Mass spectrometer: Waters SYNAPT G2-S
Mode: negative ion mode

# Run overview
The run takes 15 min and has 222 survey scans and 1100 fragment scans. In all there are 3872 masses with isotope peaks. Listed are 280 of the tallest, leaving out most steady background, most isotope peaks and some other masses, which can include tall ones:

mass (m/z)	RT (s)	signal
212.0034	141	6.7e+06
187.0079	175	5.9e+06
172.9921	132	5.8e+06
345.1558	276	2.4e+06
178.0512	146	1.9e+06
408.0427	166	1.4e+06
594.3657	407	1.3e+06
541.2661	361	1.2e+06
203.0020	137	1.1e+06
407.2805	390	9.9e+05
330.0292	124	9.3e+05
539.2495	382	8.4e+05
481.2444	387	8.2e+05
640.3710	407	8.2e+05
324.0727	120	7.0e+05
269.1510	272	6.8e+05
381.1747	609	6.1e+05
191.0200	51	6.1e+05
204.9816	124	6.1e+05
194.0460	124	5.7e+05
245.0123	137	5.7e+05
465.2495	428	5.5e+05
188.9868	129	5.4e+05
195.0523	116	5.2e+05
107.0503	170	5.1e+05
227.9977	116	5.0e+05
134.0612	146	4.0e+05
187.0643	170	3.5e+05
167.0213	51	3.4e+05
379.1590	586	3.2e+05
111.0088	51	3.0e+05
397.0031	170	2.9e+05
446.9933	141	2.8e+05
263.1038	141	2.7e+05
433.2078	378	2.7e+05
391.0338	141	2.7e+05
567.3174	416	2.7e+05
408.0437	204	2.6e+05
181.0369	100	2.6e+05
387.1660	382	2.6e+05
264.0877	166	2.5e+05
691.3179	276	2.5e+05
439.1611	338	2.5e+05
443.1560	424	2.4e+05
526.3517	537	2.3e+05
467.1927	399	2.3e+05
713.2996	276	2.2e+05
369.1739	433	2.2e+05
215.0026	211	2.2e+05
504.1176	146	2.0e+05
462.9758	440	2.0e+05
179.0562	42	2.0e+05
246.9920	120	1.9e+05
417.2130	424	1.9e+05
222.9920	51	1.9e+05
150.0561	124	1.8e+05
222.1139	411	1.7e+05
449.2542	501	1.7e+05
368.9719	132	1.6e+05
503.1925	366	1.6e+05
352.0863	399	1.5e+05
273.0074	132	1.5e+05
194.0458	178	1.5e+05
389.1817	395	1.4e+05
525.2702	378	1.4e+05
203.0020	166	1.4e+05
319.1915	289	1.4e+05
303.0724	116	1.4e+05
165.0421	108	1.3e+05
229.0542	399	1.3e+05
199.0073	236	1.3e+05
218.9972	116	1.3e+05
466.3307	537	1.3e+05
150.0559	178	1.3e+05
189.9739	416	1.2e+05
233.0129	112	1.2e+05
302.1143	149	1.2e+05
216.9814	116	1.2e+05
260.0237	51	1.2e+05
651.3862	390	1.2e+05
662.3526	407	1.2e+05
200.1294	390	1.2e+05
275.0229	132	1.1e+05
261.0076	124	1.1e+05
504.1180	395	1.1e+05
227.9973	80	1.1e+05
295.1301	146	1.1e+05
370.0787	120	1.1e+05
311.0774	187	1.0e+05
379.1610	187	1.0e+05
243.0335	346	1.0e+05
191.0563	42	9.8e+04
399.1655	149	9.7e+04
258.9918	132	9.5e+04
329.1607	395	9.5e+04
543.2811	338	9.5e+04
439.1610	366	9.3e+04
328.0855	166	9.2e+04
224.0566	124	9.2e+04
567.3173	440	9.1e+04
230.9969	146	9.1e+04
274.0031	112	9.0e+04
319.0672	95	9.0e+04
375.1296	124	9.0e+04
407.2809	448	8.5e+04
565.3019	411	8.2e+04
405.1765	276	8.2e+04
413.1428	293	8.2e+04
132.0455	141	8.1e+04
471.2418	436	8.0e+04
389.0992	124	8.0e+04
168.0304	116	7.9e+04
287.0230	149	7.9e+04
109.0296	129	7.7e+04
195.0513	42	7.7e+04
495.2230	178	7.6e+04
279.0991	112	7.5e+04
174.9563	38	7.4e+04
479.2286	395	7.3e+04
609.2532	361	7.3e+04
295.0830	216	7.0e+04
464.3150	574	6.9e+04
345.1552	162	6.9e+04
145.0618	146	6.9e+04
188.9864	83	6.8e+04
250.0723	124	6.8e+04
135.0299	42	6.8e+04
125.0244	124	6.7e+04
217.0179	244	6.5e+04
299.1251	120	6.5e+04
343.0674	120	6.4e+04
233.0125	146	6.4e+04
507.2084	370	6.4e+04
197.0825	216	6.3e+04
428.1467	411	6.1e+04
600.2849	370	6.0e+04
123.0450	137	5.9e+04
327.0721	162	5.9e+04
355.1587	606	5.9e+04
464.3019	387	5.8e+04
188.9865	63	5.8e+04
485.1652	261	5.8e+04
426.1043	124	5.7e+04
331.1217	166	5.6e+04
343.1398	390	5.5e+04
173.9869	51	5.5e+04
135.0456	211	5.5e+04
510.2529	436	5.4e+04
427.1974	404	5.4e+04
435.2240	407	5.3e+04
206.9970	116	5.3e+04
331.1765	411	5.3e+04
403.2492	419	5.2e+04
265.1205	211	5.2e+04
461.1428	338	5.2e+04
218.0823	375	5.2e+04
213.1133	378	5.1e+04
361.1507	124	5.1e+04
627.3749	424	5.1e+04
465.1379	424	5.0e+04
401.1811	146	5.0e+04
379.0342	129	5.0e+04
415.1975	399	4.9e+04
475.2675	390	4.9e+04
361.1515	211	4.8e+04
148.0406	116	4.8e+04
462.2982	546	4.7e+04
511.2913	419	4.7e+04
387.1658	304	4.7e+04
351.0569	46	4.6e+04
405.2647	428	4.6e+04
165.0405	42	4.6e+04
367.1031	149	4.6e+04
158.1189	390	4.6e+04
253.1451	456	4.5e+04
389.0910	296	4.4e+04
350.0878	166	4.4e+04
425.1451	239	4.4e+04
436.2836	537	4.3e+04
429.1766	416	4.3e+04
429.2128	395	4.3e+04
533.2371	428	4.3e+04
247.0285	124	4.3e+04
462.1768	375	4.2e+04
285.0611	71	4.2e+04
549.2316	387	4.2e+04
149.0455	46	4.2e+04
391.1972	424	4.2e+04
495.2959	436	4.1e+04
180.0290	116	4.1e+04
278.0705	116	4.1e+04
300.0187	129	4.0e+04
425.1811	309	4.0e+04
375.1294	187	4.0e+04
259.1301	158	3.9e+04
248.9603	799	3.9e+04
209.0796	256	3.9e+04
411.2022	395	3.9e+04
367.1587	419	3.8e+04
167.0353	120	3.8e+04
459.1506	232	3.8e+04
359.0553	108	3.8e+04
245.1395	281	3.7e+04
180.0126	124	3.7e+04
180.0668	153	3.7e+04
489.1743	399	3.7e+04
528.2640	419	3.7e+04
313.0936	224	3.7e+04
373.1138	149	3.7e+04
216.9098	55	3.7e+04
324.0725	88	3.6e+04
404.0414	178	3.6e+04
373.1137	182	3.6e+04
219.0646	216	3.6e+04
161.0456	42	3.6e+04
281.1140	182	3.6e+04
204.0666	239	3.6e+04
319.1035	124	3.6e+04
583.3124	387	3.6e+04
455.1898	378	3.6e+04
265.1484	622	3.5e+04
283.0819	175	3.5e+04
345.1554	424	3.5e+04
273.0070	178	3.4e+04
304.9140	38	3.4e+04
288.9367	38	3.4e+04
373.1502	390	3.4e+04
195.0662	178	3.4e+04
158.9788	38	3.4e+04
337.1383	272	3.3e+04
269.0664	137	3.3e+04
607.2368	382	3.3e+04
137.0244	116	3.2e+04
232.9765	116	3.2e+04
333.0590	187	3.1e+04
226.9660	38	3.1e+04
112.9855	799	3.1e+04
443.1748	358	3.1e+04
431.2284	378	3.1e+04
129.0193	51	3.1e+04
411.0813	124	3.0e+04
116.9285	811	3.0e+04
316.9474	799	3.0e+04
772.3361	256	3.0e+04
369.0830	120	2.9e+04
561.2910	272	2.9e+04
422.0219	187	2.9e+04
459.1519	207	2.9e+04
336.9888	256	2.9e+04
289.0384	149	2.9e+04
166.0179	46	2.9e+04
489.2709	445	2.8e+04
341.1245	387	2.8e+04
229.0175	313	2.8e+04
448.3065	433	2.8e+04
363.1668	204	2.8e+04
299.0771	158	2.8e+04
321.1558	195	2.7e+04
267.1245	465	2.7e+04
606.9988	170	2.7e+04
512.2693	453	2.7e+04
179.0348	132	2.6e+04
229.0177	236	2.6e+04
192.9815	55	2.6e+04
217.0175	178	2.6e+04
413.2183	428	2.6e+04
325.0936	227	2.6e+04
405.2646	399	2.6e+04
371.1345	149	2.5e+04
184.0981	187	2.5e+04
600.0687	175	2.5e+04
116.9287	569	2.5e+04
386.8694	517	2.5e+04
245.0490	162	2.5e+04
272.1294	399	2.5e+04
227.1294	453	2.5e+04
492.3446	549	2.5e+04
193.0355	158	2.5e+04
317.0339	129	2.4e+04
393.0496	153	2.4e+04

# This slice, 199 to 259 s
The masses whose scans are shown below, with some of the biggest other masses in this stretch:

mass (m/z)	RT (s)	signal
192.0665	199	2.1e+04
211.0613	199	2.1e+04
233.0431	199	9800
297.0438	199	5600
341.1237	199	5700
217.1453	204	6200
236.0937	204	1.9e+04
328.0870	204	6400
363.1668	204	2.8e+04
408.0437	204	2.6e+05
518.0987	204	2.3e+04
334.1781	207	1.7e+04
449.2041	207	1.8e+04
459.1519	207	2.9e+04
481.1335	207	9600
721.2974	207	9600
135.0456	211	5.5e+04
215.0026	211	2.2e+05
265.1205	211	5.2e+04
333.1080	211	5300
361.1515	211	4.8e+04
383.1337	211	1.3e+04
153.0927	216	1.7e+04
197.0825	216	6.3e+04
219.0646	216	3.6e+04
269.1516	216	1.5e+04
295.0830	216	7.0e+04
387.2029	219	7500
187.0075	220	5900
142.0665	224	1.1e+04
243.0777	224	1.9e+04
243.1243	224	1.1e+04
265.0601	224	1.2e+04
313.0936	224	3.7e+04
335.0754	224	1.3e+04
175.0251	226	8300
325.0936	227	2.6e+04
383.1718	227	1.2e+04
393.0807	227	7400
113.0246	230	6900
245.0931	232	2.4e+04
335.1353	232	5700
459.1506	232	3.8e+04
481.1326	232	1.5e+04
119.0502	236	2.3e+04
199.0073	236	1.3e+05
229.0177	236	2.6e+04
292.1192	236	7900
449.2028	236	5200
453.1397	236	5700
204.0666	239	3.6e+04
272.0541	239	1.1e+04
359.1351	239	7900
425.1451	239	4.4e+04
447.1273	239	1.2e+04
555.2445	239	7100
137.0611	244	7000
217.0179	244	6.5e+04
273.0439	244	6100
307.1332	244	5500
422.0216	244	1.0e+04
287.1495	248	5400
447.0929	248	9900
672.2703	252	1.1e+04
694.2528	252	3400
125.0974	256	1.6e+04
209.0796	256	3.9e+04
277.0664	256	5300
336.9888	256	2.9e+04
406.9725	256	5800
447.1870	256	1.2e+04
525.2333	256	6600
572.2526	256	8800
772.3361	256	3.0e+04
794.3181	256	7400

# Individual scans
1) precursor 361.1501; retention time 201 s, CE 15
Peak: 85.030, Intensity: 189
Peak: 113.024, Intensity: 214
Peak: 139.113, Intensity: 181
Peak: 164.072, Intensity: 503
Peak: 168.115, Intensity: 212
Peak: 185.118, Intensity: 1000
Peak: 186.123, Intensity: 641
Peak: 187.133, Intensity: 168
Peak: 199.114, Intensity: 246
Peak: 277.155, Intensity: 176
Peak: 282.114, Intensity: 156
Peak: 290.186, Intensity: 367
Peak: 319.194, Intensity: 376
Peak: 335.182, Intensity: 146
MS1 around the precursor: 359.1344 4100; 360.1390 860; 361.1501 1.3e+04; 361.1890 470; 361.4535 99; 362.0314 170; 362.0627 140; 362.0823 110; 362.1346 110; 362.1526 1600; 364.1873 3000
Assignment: Tentative composition C16H25O9-. Some main peaks are unassigned, so the spectrum may be mixed.

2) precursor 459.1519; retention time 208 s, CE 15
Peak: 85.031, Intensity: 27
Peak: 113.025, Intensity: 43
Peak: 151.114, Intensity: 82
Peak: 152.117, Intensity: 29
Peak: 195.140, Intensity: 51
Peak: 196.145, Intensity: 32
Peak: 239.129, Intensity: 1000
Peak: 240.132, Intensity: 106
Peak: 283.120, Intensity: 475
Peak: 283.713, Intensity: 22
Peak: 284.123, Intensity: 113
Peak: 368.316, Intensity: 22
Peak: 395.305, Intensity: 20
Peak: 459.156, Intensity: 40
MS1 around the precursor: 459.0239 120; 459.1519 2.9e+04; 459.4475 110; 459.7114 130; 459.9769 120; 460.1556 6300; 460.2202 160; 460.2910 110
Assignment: Tentative composition C20H27O12-. A better scan would help confirm this. Confidence 0.76.
Annotated peaks:
m/z 113.025 C5H5O3-
m/z 195.140 C12H19O2-
m/z 239.129 C13H19O4-
m/z 283.120 C14H19O6-
m/z 459.156 C20H27O12- precursor

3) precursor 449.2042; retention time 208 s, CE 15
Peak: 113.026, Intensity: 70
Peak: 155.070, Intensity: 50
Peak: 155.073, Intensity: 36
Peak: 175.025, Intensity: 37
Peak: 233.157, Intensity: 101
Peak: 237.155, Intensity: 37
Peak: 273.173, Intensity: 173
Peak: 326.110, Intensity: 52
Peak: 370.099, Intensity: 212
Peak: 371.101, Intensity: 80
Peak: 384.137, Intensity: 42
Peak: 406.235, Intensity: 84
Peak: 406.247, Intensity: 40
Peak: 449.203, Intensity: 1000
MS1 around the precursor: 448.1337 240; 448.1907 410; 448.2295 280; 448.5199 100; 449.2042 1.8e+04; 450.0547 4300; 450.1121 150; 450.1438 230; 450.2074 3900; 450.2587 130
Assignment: Neutral losses: C6H8O6 to 273.173.

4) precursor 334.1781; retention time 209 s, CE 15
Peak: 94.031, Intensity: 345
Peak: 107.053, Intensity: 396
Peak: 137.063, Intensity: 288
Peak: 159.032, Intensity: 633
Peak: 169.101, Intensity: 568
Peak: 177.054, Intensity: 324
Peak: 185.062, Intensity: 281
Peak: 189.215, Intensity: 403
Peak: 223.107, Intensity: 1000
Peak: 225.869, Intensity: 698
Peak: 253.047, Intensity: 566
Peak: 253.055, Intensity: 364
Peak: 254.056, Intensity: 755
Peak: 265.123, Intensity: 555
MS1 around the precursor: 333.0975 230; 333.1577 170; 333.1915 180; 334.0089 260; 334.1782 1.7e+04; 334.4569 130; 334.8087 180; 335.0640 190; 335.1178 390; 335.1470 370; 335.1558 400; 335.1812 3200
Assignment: Unknown.

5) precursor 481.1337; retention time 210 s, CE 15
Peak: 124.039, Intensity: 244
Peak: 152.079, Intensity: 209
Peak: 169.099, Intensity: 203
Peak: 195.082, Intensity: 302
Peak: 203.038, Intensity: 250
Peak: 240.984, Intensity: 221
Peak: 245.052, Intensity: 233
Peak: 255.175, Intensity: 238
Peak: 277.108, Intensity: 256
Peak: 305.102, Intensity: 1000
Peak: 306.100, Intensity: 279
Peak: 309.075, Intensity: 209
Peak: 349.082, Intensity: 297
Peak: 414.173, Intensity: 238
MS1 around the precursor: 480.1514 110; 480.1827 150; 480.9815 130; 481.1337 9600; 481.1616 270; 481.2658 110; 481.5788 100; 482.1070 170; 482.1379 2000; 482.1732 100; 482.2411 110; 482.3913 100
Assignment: Tentative composition C20H26NaO12-. This ion alone may not settle the call. Confidence 0.76.
Annotated peaks:
m/z 195.082 C14H11O-
m/z 245.052 C6H13O10-
m/z 305.102 C14H18NaO6-
m/z 309.075 C18H13O5-

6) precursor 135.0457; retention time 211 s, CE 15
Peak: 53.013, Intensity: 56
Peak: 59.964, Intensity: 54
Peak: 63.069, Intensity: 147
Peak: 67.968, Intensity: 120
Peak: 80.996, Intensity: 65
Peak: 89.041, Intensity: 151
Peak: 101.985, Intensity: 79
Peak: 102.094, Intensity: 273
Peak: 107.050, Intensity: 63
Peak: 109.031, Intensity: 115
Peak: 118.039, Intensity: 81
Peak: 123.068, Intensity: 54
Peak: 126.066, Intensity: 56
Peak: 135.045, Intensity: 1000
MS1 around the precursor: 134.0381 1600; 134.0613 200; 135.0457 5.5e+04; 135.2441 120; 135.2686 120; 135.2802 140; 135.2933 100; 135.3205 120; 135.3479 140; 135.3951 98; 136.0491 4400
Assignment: Tentative composition C8H7O2-.

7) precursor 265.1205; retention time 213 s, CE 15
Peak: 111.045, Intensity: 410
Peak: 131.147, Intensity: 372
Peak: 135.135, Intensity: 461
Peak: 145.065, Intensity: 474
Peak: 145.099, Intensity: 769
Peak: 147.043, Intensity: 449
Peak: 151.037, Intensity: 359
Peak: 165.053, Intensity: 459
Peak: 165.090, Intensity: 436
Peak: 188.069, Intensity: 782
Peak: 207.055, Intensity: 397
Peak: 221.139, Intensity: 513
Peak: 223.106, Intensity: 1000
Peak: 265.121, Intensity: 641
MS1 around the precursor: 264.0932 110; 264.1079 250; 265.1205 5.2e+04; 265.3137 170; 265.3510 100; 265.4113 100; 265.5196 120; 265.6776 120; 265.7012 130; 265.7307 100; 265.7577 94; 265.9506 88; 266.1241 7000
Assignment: Composition C13H17N2O4-; not identified further. A better scan would help confirm this. Some main peaks are unassigned, so the spectrum may be mixed.

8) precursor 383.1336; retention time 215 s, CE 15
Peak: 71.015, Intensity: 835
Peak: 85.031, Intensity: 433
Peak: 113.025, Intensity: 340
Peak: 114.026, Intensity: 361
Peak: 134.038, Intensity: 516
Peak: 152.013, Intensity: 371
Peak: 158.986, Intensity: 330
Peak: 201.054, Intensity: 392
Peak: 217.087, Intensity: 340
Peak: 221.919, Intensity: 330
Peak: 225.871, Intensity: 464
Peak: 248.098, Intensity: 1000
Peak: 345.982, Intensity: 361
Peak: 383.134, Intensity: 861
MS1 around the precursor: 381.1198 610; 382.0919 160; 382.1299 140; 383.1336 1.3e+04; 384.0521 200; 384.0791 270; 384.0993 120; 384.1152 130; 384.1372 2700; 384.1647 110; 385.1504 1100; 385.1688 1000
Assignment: Tentative composition C16H24NaO9-. This ion alone may not settle the call.

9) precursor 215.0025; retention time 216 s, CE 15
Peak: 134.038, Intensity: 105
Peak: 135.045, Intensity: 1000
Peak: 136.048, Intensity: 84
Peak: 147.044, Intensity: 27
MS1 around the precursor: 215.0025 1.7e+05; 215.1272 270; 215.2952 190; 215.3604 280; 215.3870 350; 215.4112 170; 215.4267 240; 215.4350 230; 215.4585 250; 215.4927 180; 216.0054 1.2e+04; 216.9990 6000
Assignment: Ion C8H7O5S-, likely [M-H]- of C8H8O5S; structure open. Confidence 1.00.
Structure candidates for C8H8O5S [M-H]-, most likely first:
(5-ethenyl-2-hydroxyphenyl)oxidanesulfonic acid, C=Cc1ccc(O)c(OS(=O)(=O)O)c1 0.21
(4-ethenyl-2-hydroxyphenyl) hydrogen sulfate, C=Cc1ccc(OS(=O)(=O)O)c(O)c1 (in silico) 0.05
other 0.74
Annotated peaks:
m/z 135.045 C8H7O2-

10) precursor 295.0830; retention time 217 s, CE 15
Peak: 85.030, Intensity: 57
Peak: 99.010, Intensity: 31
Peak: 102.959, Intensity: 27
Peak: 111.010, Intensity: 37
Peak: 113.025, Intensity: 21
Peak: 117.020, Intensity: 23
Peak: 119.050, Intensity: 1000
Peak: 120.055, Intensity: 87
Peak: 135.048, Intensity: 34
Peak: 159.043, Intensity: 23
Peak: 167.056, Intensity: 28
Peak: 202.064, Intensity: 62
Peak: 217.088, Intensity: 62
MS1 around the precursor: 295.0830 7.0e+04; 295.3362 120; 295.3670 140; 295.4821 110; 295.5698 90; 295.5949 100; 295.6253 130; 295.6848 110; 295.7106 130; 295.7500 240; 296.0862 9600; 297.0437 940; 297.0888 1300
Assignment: Tentative composition C14H15O7-. Confidence 0.60.
Annotated peaks:
m/z 85.030 C4H5O2-
m/z 119.050 C8H7O-
m/z 217.088 C13H13O3-

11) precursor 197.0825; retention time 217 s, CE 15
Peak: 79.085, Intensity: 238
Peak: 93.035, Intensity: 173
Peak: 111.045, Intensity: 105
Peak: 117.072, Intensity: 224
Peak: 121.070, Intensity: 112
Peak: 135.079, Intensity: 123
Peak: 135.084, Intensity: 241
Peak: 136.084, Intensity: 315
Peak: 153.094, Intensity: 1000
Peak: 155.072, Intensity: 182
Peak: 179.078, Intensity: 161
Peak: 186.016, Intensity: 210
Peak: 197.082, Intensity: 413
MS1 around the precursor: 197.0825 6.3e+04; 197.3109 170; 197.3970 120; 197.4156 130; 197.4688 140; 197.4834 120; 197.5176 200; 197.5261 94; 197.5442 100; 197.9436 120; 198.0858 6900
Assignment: Ion C10H13O4-, likely [M-H]- of C10H14O4; structure open. Confidence 0.72.
Structure candidates for C10H14O4 [M-H]-, most likely first:
6-Hydroxyramulosin, CC1CC2CC(O)CC(O)=C2C(=O)O1 0.05
7-Deoxyloganetic acid, CC1CCC2C(C(=O)O)=COC(O)C12 0.03
other 0.92
Annotated peaks:
m/z 93.035 C6H5O-
m/z 111.045 C6H7O2-
m/z 117.072 C9H9-
m/z 153.094 C9H13O2-
m/z 155.072 C8H11O3-
m/z 197.082 C10H13O4- precursor

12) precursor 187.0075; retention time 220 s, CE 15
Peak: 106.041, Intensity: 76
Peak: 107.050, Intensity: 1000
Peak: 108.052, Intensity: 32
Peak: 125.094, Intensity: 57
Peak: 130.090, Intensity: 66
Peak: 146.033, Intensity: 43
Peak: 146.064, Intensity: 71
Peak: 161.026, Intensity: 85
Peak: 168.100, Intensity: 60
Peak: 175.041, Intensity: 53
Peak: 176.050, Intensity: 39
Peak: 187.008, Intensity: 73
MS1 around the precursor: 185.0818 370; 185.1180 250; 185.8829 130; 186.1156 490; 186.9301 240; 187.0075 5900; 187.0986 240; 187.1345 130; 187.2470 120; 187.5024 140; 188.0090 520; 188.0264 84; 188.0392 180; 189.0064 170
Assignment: Likely p-Cresol sulfate, Cc1ccc(OS(=O)(=O)O)cc1 (C7H8O4S, [M-H]-). Confidence 0.78. Likely class: Organic sulfuric acids and derivatives. A better scan would help confirm this.
Structure candidates for C7H8O4S [M-H]-, most likely first:
p-Cresol sulfate, Cc1ccc(OS(=O)(=O)O)cc1 0.78
other 0.22
Annotated peaks:
m/z 107.050 C7H7O- from *Oc1ccc(C)cc1
m/z 187.008 C7H7O4S- precursor

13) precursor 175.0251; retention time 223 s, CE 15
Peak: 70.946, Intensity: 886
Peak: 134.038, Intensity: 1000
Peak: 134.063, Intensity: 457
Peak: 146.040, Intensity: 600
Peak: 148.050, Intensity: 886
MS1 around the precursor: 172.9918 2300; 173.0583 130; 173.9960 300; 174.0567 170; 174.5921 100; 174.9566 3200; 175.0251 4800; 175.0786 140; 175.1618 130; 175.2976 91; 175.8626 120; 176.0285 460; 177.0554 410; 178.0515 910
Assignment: Tentative composition C6H7O6-. Possibly formed in the source. Some main peaks are unassigned, so the spectrum may be mixed. The spectrum may be mixed.

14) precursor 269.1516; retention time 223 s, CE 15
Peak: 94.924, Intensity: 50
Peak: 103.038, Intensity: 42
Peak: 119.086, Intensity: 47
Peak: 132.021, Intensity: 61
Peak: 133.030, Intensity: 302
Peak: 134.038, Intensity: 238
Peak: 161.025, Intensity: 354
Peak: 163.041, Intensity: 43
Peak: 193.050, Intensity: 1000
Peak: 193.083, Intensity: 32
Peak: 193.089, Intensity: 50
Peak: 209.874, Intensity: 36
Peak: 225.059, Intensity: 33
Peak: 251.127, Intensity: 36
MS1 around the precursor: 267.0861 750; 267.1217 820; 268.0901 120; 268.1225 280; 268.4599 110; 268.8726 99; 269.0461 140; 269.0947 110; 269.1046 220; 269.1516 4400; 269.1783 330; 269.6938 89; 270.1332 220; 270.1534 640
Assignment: Composition C13H21N2O4-; not identified further. A better scan would help confirm this. Some main peaks are unassigned, so the spectrum may be mixed.

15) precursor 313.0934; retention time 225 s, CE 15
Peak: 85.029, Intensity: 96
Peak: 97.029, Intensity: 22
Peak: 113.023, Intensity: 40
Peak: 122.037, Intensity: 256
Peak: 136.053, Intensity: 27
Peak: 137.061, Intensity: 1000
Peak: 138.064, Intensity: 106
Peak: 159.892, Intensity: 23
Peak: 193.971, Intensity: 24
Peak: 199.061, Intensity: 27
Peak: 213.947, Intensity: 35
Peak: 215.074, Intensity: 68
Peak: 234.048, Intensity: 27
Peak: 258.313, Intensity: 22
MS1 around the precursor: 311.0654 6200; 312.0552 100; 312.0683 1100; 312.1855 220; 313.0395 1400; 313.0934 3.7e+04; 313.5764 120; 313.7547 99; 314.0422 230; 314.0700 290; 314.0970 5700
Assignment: Tentative composition C14H17O8-. Confidence 0.73.
Structure candidates for C14H18O8 [M-H]-, most likely first:
CCc1ccc(OC2OC(C(=O)O)C(O)C(O)C2O)c(O)c1 0.11
other 0.89
Annotated peaks:
m/z 85.029 C4H5O2-
m/z 137.061 C8H9O2-

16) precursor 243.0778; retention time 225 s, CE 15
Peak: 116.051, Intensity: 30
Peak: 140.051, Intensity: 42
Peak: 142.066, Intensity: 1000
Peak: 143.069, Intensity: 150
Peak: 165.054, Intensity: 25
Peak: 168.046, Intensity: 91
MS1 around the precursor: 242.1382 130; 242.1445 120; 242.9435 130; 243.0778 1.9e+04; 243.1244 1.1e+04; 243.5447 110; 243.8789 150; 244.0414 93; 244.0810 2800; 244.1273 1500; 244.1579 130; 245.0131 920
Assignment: Ion C13H11N2O3-, likely [M-H]- of C13H12N2O3; structure open. Confidence 0.97.
Structure candidates for C13H12N2O3 [M-H]-, most likely first:
Indolyl-3-acryloylglycine, O=C(O)CNC(=O)C=Cc1c[nH]c2ccccc12 0.30
2-[3-(1H-indol-2-yl)prop-2-enoylamino]acetic acid, O=C(O)CNC(=O)C=Cc1cc2ccccc2[nH]1 0.28
other 0.42
Annotated peaks:
m/z 140.051 C10H6N-
m/z 142.066 C10H8N-
m/z 168.046 C11H6NO-

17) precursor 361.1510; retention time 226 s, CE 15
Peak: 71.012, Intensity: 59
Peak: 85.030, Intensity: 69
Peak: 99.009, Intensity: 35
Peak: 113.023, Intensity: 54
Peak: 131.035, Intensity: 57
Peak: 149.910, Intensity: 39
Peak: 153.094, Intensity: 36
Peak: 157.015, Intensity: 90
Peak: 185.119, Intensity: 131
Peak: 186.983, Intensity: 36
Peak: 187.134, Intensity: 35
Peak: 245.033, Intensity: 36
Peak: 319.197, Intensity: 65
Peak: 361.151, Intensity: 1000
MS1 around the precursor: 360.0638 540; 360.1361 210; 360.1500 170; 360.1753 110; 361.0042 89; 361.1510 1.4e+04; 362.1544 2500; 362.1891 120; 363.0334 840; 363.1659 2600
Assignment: Tentative composition C16H25O9-.

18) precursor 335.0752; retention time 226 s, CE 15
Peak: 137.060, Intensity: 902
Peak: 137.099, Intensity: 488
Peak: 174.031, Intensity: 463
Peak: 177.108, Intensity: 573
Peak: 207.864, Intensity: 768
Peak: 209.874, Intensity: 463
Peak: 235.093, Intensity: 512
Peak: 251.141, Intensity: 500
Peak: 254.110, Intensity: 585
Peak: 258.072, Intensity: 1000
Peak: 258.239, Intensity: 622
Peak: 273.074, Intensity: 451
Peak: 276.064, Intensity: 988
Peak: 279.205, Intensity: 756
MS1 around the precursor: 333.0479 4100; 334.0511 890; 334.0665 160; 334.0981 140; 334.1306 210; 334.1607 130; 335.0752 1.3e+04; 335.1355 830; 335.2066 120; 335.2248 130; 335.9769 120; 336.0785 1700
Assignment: Tentative composition C14H16NaO8-. This ion alone may not settle the call.

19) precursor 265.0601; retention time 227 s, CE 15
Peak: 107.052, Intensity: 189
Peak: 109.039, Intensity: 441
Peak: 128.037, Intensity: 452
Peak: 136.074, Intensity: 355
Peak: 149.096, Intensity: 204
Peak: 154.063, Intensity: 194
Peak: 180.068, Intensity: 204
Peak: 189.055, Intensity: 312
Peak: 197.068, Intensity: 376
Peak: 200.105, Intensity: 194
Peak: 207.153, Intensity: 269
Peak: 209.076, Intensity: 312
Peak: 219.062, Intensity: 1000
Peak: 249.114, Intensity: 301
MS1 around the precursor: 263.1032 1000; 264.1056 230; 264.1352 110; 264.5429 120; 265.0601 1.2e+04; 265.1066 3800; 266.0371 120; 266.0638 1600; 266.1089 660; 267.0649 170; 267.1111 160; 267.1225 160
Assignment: Comes out with scan 16, and the two masses fit one molecule, C13H12N2O3, as [M-H]- there and [M+Na-2H]- here. So this ion is probably C13H10N2NaO3-.

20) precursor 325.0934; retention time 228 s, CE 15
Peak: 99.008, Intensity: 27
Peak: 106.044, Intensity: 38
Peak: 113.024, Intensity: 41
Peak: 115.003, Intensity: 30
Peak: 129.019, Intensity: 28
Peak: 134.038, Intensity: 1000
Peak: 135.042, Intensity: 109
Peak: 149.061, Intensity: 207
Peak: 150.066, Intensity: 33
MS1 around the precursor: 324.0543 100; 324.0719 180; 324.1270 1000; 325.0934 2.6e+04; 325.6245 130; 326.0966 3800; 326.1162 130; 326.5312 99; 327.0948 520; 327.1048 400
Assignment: Ion C15H17O8-, likely [M-H]- of C15H18O8; structure open. Confidence 0.93. Likely class: Organooxygen compounds.
Structure candidates for C15H18O8 [M-H]-, most likely first:
4-vinylguaiacol glucuronide, C=Cc1ccc(OC2OC(C(=O)O)C(O)C(O)C2O)c(OC)c1 0.45
other 0.55
Annotated peaks:
m/z 113.024 C5H5O3-
m/z 149.061 C9H9O2-

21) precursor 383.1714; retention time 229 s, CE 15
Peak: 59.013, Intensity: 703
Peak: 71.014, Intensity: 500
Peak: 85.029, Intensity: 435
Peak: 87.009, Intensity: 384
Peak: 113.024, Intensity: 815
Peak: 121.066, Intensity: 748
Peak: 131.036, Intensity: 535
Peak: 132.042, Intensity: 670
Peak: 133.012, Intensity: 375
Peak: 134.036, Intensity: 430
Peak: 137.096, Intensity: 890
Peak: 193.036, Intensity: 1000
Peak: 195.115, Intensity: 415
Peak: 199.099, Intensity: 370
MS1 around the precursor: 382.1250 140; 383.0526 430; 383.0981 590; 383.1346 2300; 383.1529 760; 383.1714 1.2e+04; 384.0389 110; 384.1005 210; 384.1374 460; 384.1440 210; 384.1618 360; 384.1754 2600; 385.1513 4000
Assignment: Tentative composition C19H27O8-. Confidence 0.60.
Annotated peaks:
m/z 59.013 C2H3O2-
m/z 71.014 C3H3O2-
m/z 85.029 C4H5O2-
m/z 87.009 C3H3O3-
m/z 113.024 C5H5O3-
m/z 121.066 C8H9O-
m/z 131.036 C5H7O4-
m/z 137.096 C9H13O-
m/z 193.036 C6H9O7-
m/z 199.099 C10H15O4-

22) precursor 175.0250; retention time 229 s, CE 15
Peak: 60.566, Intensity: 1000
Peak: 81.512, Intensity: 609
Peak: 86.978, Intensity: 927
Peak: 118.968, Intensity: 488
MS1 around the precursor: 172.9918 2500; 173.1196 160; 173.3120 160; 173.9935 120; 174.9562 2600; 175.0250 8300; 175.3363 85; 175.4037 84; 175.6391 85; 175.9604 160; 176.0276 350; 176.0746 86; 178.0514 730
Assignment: Tentative composition C6H7O6-. Possibly formed in the source. Some main peaks are unassigned, so the spectrum may be mixed.

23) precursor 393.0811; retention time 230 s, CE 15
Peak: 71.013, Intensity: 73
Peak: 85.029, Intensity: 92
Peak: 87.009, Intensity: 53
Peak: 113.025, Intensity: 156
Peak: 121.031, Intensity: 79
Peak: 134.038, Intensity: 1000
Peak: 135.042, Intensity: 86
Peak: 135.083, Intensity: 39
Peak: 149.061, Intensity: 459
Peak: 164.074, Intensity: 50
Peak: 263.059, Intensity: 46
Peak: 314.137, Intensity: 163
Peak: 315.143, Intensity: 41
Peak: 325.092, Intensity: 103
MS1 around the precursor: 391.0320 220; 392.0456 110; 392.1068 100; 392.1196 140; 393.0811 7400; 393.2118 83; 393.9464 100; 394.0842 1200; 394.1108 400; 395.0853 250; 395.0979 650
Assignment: Comes out with scan 20, and together they fit one molecule, C15H18O8, as [M-H]- there and [M-H+HCOONa]- here. So this ion is probably C16H18NaO10-.
Annotated peaks:
m/z 71.013 C3H3O2-
m/z 85.029 C4H5O2-
m/z 87.009 C3H3O3-
m/z 113.025 C5H5O3-
m/z 121.031 C7H5O2-
m/z 149.061 C9H9O2-

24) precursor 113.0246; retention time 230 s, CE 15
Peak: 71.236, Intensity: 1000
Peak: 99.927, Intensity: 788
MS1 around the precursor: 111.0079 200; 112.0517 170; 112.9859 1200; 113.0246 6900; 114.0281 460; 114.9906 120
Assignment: Tentative composition C5H5O3-. Possibly formed in the source. Some main peaks are unassigned, so the spectrum may be mixed.

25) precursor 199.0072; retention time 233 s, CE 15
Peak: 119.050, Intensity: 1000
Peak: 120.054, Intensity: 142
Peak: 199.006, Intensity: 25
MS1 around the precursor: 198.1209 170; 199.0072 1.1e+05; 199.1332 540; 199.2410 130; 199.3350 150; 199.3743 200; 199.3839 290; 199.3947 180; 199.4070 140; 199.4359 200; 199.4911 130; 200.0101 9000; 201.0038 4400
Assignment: Ion C8H7O4S-, likely [M-H]- of C8H8O4S; structure open. Confidence 0.80.
Structure candidates for C8H8O4S [M-H]-, most likely first:
4-vinylphenol sulfate, C=Cc1ccc(OS(=O)(=O)O)cc1 0.21
other 0.79
Annotated peaks:
m/z 119.050 C8H7O-
m/z 199.006 C8H7O4S- precursor

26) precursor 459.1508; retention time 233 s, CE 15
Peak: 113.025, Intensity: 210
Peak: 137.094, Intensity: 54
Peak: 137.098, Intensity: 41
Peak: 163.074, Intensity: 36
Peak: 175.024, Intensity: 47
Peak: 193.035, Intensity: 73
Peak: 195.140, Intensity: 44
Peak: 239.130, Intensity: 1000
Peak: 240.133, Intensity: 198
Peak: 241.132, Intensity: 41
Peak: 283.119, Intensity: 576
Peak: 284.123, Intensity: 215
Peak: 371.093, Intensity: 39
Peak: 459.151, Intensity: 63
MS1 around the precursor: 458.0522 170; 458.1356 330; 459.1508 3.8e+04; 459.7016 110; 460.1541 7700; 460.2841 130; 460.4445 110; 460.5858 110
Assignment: Tentative composition C20H27O12-. A better scan would help confirm this. Confidence 0.77.
Annotated peaks:
m/z 113.025 C5H5O3-
m/z 137.098 C9H13O-
m/z 175.024 C6H7O6-
m/z 193.035 C6H9O7-
m/z 195.140 C12H19O2-
m/z 239.130 C13H19O4-
m/z 283.119 C14H19O6-
m/z 459.151 C20H27O12- precursor

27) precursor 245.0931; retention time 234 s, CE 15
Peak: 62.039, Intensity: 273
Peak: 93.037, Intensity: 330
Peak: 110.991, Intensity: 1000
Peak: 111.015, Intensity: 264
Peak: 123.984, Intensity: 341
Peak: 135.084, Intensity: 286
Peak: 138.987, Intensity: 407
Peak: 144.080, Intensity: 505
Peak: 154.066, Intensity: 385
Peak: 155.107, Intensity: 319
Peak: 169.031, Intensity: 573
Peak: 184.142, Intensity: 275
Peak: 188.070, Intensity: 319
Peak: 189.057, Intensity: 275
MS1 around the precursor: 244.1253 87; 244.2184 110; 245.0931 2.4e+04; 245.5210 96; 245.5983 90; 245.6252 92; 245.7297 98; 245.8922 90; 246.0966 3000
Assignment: Tentative composition C13H13N2O3-. A better scan would help confirm this. Some main peaks are unassigned, so the spectrum may be mixed.

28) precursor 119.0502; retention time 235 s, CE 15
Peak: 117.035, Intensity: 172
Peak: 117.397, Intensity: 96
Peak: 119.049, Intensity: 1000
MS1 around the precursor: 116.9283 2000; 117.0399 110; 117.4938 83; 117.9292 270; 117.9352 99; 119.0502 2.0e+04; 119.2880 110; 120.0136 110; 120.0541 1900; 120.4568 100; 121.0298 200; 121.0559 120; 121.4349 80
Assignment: Appears at about the same time as scan 25, which has this ion among its fragments, so it may be a piece broken off in the ion source. Without that clue: Tentative composition C8H7O-. Possibly formed in the source.

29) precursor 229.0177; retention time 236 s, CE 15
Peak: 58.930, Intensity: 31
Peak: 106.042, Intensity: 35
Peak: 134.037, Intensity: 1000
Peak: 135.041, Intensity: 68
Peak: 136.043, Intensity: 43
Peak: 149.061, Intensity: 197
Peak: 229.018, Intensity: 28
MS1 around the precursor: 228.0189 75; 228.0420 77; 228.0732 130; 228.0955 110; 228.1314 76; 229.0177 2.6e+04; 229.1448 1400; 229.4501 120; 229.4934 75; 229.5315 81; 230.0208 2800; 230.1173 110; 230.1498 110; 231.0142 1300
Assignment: Ion C9H9O5S-, likely [M-H]- of C9H10O5S; structure open. Confidence 0.96.
Structure candidates for C9H10O5S [M-H]-, most likely first:
4-vinylguaiacol sulfate, C=Cc1ccc(OS(=O)(=O)O)c(OC)c1 0.46
other 0.54
Annotated peaks:
m/z 149.061 C9H9O2-
m/z 229.018 C9H9O5S- precursor

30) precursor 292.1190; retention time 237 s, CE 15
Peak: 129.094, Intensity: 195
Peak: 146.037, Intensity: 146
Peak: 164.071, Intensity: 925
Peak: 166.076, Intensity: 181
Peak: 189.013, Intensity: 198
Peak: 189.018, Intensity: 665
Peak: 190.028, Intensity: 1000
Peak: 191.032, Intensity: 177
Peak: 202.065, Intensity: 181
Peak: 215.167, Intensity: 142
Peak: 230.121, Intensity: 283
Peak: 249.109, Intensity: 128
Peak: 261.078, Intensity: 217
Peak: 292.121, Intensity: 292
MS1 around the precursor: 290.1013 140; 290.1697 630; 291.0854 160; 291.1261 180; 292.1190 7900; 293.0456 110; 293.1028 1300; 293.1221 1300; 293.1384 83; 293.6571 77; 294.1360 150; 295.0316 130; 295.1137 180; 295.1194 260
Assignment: Tentative composition C15H18NO5-. Confidence 0.81.
Annotated peaks:
m/z 164.071 C9H10NO2-
m/z 202.065 C15H8N-
m/z 261.078 C14H13O5-
m/z 292.121 C15H18NO5- precursor

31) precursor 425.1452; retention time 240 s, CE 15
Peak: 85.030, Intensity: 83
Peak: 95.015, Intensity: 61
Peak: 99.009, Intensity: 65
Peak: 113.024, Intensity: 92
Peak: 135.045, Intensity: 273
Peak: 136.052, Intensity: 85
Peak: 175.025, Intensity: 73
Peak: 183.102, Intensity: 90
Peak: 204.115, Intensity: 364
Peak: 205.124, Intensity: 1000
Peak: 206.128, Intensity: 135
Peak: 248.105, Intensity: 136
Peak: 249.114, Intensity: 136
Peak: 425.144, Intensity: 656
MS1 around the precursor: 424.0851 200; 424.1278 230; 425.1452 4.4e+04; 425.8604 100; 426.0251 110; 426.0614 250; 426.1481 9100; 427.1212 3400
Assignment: Ion C20H25O10-, likely [M-H]- of C20H26O10; structure open. Confidence 0.95. Likely class: Organooxygen compounds.
Structure candidates for C20H26O10 [M-H]-, most likely first:
delta-CEHC glucuronide, Cc1cc(OC2OC(C(=O)O)C(O)C(O)C2O)cc2c1OC(C)(CCC(=O)O)CC2 0.43
CC(=CCC(=O)O)CCc1cc(O)c(C)cc1OC1OC(C(=O)O)C(O)C(O)C1O (in silico) 0.04
other 0.53
Annotated peaks:
m/z 85.030 C4H5O2-
m/z 95.015 C5H3O2-
m/z 99.009 C4H3O3-
m/z 113.024 C5H5O3-
m/z 135.045 C8H7O2-
m/z 175.025 C6H7O6-
m/z 183.102 C10H15O3-
m/z 205.124 C13H17O2-
m/z 249.114 C14H17O4-
m/z 425.144 C20H25O10- precursor

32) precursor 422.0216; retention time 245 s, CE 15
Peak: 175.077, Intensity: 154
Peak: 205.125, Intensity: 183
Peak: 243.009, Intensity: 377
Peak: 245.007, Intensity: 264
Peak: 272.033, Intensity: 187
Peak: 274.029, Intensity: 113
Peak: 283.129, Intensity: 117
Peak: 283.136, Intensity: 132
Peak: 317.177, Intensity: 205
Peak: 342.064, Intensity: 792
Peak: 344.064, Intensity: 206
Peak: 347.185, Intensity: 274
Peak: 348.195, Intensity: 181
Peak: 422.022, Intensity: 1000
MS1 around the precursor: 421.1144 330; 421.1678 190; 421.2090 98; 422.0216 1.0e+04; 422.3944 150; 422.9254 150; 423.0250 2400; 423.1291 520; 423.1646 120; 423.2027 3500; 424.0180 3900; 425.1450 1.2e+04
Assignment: Neutral losses: SO3 to 342.064.

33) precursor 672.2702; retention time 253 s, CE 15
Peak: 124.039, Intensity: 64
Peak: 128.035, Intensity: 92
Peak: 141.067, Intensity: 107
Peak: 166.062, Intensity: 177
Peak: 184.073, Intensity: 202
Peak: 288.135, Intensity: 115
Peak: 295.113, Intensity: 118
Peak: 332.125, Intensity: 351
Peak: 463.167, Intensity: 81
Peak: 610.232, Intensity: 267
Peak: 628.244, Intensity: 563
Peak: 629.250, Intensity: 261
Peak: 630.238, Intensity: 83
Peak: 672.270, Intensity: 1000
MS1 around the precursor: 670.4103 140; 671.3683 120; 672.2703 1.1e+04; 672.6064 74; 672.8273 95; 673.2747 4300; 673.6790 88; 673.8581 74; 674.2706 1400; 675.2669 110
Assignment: No confident match or formula.

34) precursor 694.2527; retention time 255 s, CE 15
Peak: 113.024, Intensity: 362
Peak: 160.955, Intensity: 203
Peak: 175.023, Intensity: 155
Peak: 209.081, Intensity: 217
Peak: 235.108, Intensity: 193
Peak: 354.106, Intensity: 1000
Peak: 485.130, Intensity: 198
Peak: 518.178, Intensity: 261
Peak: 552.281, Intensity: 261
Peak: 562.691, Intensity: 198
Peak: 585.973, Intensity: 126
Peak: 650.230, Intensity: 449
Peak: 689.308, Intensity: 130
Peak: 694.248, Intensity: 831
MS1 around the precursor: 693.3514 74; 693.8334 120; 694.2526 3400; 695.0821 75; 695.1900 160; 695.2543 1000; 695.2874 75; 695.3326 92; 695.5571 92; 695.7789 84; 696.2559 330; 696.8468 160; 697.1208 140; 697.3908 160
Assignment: Tentative formulas, best first: C33H44NO13S- 0.26.

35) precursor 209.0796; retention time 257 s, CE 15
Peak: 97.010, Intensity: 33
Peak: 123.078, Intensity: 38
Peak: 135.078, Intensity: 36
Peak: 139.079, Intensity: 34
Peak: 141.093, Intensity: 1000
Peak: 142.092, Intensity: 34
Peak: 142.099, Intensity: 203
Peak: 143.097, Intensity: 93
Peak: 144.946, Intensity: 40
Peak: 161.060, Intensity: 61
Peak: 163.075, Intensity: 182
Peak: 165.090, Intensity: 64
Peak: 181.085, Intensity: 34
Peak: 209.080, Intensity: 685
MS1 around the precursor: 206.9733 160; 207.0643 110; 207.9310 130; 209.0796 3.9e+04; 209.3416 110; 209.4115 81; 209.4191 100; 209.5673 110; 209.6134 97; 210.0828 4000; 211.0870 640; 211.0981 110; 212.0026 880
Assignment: Composition C9H14NaO4-; not identified further. This ion alone may not settle the call. Confidence 0.98.
Annotated peaks:
m/z 141.093 C8H13O2-
m/z 163.075 C8H12NaO2-
m/z 165.090 C8H14NaO2-
m/z 209.080 C9H14NaO4- precursor

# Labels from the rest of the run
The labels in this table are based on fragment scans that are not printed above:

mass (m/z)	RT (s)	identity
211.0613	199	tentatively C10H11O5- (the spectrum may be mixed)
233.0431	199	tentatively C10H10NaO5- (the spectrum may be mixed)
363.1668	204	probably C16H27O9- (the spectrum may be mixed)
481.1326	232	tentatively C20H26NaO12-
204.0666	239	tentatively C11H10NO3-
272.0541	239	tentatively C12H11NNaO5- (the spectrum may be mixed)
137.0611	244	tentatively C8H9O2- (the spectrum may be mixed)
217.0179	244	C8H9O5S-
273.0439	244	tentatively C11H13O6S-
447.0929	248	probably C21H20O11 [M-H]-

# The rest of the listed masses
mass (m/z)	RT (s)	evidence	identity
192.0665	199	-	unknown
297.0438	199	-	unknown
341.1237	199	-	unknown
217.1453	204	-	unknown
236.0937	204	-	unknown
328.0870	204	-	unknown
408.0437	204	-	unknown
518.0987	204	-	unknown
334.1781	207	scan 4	unknown
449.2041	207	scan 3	unknown
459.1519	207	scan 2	tentatively C20H27O12-
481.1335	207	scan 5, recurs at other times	tentatively C20H26NaO12- (perhaps background, or a peak's tail)
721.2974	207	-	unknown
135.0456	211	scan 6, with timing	C8H7O2-, probably an in-source fragment of the molecule that gives 215.0026 (C8H8O5S)
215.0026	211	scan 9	probably C8H8O5S [M-H]-
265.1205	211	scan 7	probably C13H17N2O4- (the spectrum may be mixed)
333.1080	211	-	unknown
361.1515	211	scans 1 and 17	tentatively C16H25O9- (the spectrum may be mixed)
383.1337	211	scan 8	tentatively C16H24NaO9-
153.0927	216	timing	probably an in-source fragment of the molecule that gives 197.0825 (C10H14O4)
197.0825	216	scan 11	probably C10H14O4 [M-H]-
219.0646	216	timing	probably [M+Na-2H]- of the molecule that gives 197.0825 (C10H14O4)
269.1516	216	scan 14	probably C13H21N2O4- (the spectrum may be mixed)
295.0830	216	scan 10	tentatively C14H15O7-
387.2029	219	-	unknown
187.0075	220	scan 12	likely p-Cresol sulfate, C7H8O4S [M-H]-
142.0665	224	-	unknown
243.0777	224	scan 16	probably C13H12N2O3 [M-H]-
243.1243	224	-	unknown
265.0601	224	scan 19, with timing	probably [M+Na-2H]- of the molecule that gives 243.0777 (C13H12N2O3)
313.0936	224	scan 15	tentatively C14H17O8-
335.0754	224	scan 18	tentatively C14H16NaO8-
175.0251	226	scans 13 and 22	tentatively C6H7O6- (the spectrum may be mixed)
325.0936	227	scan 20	probably C15H18O8 [M-H]-
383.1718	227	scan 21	tentatively C19H27O8-
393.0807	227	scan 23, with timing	probably [M-H+HCOONa]- of the molecule that gives 325.0936 (C15H18O8)
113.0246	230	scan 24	tentatively C5H5O3- (the spectrum may be mixed)
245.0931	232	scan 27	tentatively C13H13N2O3- (the spectrum may be mixed)
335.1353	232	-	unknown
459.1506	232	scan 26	tentatively C20H27O12-
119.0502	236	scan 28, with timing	C8H7O-, probably an in-source fragment of the molecule that gives 199.0073 (C8H8O4S)
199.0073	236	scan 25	probably C8H8O4S [M-H]-
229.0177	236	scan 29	probably C9H10O5S [M-H]-
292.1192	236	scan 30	tentatively C15H18NO5-
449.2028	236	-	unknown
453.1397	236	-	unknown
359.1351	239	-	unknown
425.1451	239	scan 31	probably C20H26O10 [M-H]-
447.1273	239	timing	probably [M+Na-2H]- of the molecule that gives 425.1451 (C20H26O10)
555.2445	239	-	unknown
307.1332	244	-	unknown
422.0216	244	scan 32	unknown
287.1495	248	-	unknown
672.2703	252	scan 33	unknown
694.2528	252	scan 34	unknown
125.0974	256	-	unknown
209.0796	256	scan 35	probably C9H14NaO4-
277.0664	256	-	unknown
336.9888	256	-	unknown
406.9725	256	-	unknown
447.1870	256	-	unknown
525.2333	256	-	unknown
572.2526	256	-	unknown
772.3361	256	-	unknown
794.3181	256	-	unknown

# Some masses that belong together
- At 211 s, 2 masses probably come from one molecule, C8H8O5S: 215.0026 [M-H]- and 135.0456 fragment.
- At 216 s, 3 masses probably come from one molecule, C10H14O4: 197.0825 [M-H]-, 219.0646 [M+Na-2H]- and 153.0927 fragment.
- At 224 s, 2 masses probably come from one molecule, C13H12N2O3: 243.0777 [M-H]- and 265.0601 [M+Na-2H]-.
- At 227 s, 2 masses probably come from one molecule, C15H18O8: 325.0936 [M-H]- and 393.0807 [M-H+HCOONa]-.
- At 236 s, 2 masses probably come from one molecule, C8H8O4S: 199.0073 [M-H]- and 119.0502 fragment.
- At 239 s, 2 masses probably come from one molecule, C20H26O10: 425.1451 [M-H]- and 447.1273 [M+Na-2H]-.